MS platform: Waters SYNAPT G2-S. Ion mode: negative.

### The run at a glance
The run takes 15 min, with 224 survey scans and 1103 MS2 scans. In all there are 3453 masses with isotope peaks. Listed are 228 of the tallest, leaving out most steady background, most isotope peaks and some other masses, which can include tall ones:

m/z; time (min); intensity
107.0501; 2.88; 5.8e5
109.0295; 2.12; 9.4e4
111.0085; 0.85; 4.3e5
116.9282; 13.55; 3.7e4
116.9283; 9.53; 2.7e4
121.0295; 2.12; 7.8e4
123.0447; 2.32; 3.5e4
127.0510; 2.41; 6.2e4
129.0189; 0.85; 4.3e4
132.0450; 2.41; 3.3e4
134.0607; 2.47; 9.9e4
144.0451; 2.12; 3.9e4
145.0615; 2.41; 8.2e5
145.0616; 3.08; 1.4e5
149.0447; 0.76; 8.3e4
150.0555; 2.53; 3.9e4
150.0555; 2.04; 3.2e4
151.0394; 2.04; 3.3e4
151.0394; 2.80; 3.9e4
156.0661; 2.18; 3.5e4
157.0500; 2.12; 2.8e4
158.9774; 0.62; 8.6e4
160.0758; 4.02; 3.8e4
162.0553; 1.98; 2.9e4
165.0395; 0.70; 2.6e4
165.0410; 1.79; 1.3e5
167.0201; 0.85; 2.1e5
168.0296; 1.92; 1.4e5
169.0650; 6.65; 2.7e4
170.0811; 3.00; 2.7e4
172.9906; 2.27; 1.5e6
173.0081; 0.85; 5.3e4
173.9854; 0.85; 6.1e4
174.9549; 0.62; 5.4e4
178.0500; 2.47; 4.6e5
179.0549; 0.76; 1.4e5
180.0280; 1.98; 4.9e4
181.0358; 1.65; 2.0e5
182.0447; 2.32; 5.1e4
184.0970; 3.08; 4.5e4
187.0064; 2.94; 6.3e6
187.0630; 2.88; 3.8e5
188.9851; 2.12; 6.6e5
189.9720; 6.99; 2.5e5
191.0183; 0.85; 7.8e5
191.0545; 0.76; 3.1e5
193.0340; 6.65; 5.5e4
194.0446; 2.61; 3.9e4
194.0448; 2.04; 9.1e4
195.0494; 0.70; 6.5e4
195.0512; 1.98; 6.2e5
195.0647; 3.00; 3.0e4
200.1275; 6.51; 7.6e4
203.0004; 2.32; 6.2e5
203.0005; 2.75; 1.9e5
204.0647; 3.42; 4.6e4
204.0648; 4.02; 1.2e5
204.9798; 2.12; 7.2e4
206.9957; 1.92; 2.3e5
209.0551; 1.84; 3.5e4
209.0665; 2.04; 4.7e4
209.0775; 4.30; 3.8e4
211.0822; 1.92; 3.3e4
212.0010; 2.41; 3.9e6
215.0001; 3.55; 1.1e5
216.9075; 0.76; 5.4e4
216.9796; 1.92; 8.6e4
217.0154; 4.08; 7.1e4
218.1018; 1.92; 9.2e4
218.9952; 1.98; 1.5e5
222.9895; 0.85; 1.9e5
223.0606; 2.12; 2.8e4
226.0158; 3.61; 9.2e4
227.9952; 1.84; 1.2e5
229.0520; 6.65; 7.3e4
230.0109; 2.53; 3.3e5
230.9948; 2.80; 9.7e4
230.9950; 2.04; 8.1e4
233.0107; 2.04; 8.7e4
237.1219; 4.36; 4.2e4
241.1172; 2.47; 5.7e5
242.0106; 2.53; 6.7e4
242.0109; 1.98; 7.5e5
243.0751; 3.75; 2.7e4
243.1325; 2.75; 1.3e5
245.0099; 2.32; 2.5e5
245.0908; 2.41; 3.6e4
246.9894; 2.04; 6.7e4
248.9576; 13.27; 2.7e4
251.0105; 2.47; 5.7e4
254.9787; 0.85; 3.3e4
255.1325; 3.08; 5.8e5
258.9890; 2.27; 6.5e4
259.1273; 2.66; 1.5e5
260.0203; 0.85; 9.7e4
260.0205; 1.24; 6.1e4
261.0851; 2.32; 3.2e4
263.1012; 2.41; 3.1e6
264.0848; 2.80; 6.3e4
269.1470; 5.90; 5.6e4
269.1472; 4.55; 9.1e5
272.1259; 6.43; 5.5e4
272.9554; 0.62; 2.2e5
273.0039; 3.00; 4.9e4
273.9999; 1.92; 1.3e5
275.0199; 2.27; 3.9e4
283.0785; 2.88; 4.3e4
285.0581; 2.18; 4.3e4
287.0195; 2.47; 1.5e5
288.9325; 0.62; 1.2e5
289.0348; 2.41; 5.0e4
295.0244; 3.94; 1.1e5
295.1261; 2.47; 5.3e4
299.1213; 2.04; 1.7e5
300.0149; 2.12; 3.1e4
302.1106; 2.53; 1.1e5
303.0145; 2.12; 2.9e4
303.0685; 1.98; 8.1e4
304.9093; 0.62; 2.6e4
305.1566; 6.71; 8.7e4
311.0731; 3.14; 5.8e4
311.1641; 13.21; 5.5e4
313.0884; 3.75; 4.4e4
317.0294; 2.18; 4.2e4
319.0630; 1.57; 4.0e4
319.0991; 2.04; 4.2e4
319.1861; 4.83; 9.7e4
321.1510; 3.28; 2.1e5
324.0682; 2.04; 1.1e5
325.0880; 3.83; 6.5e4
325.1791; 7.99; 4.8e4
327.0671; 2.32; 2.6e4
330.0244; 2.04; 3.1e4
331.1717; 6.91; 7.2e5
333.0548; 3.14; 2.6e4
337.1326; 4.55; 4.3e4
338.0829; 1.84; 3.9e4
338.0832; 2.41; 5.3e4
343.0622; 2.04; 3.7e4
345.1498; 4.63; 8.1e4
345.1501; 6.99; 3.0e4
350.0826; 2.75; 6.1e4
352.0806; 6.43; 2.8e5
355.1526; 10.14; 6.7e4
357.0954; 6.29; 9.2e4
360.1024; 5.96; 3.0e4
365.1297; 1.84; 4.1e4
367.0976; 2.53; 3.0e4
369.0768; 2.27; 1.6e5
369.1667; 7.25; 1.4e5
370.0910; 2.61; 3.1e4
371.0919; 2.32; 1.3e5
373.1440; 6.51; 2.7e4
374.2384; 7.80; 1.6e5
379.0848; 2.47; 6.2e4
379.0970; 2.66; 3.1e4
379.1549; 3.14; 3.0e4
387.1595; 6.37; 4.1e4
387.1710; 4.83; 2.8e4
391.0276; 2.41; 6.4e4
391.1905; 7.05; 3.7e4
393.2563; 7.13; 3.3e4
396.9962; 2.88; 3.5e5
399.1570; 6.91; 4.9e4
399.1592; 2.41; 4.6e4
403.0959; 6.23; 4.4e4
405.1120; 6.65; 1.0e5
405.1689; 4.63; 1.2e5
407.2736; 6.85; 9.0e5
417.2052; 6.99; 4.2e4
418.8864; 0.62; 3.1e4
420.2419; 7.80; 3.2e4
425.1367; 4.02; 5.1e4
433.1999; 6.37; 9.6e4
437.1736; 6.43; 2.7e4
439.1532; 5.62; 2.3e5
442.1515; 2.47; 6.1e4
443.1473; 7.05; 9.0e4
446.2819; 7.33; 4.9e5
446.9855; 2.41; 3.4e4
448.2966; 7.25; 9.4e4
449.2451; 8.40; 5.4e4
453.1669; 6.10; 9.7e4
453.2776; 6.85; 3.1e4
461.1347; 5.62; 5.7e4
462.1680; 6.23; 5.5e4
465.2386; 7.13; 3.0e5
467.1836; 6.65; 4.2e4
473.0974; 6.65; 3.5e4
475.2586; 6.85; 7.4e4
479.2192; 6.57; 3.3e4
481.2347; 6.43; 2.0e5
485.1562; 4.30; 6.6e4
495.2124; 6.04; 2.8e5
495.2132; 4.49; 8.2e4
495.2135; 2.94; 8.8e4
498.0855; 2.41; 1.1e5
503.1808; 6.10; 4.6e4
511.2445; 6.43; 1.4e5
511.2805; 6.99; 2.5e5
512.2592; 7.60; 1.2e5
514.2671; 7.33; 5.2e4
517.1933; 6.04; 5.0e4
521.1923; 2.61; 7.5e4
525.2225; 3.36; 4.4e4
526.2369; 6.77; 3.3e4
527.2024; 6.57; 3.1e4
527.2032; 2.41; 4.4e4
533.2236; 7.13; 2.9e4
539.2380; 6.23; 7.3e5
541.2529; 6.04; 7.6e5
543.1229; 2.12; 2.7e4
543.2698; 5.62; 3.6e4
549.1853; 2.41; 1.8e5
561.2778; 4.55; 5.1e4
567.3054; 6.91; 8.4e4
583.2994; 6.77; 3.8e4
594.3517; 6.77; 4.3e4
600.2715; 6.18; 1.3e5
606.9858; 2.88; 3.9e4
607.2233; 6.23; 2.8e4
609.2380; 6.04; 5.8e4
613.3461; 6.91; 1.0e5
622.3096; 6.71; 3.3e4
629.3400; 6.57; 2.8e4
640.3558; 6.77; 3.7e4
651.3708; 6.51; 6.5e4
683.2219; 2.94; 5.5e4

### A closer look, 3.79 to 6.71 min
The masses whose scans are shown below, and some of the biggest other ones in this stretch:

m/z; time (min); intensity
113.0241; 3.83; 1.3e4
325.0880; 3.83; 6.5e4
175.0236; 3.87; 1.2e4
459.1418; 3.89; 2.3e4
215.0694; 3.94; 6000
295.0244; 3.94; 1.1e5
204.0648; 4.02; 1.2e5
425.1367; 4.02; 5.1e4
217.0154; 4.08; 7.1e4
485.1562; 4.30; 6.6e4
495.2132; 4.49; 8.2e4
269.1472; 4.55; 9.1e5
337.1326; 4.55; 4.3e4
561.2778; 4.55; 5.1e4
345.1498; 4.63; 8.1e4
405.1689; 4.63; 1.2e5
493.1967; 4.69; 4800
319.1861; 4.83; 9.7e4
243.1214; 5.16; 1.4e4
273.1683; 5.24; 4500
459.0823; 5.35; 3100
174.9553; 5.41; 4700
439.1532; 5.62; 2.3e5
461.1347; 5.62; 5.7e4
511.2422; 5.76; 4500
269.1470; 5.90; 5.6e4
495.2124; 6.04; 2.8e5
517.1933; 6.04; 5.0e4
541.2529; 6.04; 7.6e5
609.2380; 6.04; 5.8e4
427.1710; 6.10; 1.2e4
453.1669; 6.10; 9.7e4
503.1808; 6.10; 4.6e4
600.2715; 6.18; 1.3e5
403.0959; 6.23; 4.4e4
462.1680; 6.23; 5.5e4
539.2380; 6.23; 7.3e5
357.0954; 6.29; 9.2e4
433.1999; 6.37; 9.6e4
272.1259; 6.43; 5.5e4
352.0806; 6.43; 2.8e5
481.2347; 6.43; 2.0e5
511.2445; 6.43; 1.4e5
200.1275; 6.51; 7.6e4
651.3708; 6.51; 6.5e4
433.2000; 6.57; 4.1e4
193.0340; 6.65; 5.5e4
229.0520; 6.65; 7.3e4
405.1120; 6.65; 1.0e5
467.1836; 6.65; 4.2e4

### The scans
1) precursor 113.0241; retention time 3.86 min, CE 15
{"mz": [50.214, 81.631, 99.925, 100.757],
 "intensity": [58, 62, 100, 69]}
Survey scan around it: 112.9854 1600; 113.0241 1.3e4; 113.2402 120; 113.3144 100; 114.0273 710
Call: Tentative composition C5H5O3-. Possibly formed in the source. Much of the strong signal is not assigned to this ion.

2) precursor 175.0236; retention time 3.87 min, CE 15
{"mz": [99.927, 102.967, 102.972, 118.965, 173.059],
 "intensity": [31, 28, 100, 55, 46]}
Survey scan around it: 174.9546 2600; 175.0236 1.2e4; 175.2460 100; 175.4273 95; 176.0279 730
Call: Tentative composition C6H7O6-. Possibly formed in the source. Much of the strong signal is not assigned to this ion.

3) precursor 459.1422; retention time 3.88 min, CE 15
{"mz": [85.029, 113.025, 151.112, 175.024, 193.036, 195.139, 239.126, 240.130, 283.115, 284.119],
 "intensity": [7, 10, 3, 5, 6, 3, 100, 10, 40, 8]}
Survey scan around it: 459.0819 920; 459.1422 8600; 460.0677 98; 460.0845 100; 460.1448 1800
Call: Unknown.

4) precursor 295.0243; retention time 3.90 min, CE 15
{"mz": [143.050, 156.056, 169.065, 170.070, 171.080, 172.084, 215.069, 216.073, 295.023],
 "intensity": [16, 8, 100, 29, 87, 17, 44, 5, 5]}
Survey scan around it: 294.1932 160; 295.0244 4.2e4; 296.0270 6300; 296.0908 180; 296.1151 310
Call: Tentative composition C11H12NaO6S-. This ion alone may not settle the call. Estimated probability 0.56.
Peaks: 143.050 = C10H7O- | 169.065 = C10H10NaO- | 171.080 = C10H12NaO- | 215.069 = C11H12NaO3- loss of SO3 | 295.023 = C11H12NaO6S- (precursor)

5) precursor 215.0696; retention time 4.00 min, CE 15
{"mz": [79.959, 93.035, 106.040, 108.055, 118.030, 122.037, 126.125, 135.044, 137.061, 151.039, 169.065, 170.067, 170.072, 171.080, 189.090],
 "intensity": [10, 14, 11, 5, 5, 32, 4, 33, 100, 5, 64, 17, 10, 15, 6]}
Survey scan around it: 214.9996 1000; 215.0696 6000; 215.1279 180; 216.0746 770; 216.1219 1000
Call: Appears at about the same time as scan 4, whose fragments include this mass, so it may be a piece broken off in the ion source. Without that clue: Tentative composition C13H11O3-. Estimated probability 0.55.
Peaks: 93.035 = C6H5O- | 135.044 = C8H7O2- loss of C5H4O | 151.039 = C8H7O3- loss of C5H4 | 169.065 = C12H9O- loss of CH2O2 | 171.080 = C12H11O- loss of CO2

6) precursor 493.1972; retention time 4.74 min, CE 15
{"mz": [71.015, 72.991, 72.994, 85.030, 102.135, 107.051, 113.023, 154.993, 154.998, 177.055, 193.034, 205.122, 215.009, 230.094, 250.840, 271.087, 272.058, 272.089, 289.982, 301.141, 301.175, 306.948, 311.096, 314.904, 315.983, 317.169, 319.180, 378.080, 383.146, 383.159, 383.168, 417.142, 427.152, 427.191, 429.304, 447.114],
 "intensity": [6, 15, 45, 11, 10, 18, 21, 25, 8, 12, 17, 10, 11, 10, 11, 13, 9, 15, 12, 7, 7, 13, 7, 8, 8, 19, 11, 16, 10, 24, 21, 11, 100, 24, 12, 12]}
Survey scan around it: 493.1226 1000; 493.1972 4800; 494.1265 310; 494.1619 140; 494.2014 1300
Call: Unknown.

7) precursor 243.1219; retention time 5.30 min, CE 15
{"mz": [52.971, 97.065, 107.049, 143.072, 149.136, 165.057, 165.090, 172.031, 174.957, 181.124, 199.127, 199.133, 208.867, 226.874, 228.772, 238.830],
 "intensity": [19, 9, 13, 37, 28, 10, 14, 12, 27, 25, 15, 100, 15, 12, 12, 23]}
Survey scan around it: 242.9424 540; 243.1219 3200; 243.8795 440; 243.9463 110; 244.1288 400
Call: Ion formula C12H19O5-; adduct and structure open. This scan alone may not settle the call. Estimated probability 0.96.
Peaks: 97.065 = C6H9O- | 107.049 = C7H7O- | 143.072 = C7H11O3- | 165.057 = C9H9O3- | 181.124 = C11H17O2- loss of CH2O3 | 199.133 = C11H19O3- loss of CO2

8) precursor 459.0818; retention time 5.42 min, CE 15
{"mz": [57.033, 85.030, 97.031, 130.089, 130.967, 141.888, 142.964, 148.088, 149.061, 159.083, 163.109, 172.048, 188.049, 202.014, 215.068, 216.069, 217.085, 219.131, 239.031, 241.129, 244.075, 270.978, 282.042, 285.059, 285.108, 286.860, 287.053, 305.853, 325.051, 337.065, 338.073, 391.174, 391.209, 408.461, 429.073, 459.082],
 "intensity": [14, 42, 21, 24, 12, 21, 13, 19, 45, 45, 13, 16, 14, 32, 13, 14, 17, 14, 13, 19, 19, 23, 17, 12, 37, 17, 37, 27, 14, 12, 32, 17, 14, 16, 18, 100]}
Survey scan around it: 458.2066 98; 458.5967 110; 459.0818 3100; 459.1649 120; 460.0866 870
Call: Neutral losses: CH2O to 429.073. Tentative formulas, best first: C16H19N4O10S- 0.14.

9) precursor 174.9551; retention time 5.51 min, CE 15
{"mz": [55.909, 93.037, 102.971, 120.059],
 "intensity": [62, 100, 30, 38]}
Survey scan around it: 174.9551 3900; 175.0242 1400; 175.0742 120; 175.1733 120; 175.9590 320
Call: Tentative composition CH5O6P2-. This scan alone may not settle the call. Much of the strong signal is not assigned to this ion.

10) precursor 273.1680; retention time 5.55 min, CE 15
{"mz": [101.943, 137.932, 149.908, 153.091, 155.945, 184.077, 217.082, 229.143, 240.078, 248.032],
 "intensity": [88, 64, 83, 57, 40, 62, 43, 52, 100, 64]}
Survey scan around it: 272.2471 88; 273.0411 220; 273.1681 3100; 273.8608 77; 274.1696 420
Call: Ion formula C14H25O5-; adduct and structure open. This scan alone may not settle the call. Much of the strong signal is not assigned to this ion.

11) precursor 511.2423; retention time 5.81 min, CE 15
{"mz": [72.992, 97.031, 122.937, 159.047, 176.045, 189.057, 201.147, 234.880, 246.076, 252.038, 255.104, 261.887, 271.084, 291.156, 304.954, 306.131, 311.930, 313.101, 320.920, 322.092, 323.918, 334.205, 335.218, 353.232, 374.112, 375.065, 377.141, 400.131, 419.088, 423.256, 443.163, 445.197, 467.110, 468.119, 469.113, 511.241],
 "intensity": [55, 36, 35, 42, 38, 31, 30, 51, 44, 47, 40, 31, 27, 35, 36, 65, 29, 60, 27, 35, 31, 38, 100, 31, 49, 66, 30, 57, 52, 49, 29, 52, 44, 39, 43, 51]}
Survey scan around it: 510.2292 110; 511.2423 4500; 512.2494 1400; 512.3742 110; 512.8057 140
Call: Not annotated.

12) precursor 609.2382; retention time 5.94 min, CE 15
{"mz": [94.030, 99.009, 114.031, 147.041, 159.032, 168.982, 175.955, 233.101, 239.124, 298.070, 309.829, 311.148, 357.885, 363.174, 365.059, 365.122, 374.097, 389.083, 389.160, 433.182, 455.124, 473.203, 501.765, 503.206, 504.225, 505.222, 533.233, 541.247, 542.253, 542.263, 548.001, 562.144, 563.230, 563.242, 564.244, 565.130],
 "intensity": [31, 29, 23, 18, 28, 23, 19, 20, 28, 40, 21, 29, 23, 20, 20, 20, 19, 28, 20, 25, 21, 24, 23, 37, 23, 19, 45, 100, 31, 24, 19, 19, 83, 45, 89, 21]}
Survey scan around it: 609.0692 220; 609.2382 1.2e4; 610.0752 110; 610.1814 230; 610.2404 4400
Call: Neutral losses: CH2O2 to 563.230.

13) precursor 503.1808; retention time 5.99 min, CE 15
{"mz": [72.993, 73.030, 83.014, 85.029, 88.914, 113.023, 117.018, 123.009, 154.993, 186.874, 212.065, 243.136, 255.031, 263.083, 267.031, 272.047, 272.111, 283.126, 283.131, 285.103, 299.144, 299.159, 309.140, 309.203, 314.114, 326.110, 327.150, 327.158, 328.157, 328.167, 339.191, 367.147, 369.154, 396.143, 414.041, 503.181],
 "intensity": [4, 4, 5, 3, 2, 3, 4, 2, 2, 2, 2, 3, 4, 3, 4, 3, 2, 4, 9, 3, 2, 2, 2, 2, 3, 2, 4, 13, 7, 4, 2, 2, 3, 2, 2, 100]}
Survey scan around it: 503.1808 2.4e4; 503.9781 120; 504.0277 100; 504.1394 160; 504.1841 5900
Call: Neutral losses: C6H8O6 to 327.150.

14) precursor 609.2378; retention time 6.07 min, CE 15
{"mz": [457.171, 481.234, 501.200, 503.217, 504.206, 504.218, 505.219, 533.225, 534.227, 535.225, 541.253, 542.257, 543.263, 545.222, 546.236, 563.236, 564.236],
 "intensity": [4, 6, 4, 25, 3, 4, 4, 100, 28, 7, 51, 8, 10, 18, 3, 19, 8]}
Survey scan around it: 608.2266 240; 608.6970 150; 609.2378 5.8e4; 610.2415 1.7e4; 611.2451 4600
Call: Neutral losses: CH2O2 to 563.236, CH2O2 + H2O to 545.222.

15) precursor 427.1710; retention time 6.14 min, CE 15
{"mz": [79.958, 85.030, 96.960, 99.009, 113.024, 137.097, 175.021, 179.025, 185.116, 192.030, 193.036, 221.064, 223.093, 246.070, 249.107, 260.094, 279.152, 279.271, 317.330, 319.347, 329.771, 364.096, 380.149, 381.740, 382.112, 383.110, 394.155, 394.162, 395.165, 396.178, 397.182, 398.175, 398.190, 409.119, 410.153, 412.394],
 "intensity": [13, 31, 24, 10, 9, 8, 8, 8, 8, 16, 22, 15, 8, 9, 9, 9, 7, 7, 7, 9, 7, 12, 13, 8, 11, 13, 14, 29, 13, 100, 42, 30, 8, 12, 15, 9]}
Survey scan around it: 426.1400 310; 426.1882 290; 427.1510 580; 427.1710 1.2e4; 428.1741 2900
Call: Neutral losses: C2H7N to 382.112.

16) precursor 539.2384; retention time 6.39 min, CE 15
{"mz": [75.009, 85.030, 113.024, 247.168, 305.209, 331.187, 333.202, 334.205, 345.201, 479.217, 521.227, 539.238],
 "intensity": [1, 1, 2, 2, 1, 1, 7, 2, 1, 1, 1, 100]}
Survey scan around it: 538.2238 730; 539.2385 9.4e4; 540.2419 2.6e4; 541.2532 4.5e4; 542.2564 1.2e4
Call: Tentative formulas, best first: C29H35N2O8- 0.29.

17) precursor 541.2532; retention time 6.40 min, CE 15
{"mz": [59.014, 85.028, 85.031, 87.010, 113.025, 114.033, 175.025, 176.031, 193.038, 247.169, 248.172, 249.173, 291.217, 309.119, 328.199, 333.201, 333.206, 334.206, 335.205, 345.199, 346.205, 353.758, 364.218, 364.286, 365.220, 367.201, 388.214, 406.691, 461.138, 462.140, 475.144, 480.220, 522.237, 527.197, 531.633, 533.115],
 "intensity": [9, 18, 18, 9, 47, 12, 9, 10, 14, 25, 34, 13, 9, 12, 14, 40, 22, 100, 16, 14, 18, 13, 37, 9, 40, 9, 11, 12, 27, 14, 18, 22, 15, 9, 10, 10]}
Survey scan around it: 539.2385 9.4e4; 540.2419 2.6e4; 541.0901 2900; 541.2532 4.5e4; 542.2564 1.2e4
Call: Neutral losses: C6H8O6 to 365.220.

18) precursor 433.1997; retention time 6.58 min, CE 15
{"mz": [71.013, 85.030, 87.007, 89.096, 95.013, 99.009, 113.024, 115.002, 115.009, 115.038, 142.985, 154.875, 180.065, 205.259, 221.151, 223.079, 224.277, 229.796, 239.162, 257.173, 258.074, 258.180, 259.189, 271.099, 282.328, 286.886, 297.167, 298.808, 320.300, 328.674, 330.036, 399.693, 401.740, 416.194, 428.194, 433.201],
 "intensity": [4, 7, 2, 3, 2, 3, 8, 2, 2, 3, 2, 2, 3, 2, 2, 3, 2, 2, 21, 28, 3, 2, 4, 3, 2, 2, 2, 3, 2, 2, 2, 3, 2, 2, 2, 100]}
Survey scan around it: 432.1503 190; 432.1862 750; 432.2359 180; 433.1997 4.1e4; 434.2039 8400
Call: No annotation.

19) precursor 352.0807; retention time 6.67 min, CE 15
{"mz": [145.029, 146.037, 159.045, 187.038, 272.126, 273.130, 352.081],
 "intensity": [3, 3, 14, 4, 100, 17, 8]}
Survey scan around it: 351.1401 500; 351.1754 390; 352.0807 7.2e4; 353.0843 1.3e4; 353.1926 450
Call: Neutral losses: SO3 to 272.126. Tentative formulas, best first: C11H18N3O8S- 0.12.

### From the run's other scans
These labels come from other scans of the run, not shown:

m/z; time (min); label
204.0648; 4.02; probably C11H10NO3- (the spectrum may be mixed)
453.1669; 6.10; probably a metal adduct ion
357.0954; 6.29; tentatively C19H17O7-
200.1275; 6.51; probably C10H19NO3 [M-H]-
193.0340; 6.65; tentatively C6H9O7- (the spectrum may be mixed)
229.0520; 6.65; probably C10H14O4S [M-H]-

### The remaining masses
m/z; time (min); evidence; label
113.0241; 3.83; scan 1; tentatively C5H5O3- (the spectrum may be mixed)
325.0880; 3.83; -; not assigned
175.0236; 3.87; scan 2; tentatively C6H7O6- (the spectrum may be mixed)
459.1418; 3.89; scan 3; not assigned
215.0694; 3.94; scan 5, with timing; C13H11O3-, probably an in-source fragment of the molecule that gives 295.0244 (tentatively C11H12NaO6S-)
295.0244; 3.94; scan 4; tentatively C11H12NaO6S-
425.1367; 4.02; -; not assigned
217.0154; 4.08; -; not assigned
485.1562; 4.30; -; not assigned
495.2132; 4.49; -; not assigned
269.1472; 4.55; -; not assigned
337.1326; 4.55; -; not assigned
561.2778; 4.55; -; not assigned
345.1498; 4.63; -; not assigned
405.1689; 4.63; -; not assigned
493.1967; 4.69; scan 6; not assigned
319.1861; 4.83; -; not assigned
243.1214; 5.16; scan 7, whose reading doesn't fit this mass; not assigned
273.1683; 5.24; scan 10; probably C14H25O5- (the spectrum may be mixed)
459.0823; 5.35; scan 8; not assigned
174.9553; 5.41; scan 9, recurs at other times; tentatively CH5O6P2- (the spectrum may be mixed) (perhaps background, or a peak's tail)
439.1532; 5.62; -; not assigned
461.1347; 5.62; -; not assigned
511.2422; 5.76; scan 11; not assigned
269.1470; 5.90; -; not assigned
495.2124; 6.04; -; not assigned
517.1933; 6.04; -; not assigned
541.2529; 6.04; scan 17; not assigned
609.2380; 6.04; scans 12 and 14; not assigned
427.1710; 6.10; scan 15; not assigned
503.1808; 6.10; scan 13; not assigned
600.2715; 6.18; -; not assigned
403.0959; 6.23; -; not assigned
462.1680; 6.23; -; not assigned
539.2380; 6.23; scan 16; not assigned
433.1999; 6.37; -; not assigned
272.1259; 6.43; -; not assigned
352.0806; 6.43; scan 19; not assigned
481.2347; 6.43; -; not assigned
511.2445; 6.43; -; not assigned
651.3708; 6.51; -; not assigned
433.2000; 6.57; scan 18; not assigned
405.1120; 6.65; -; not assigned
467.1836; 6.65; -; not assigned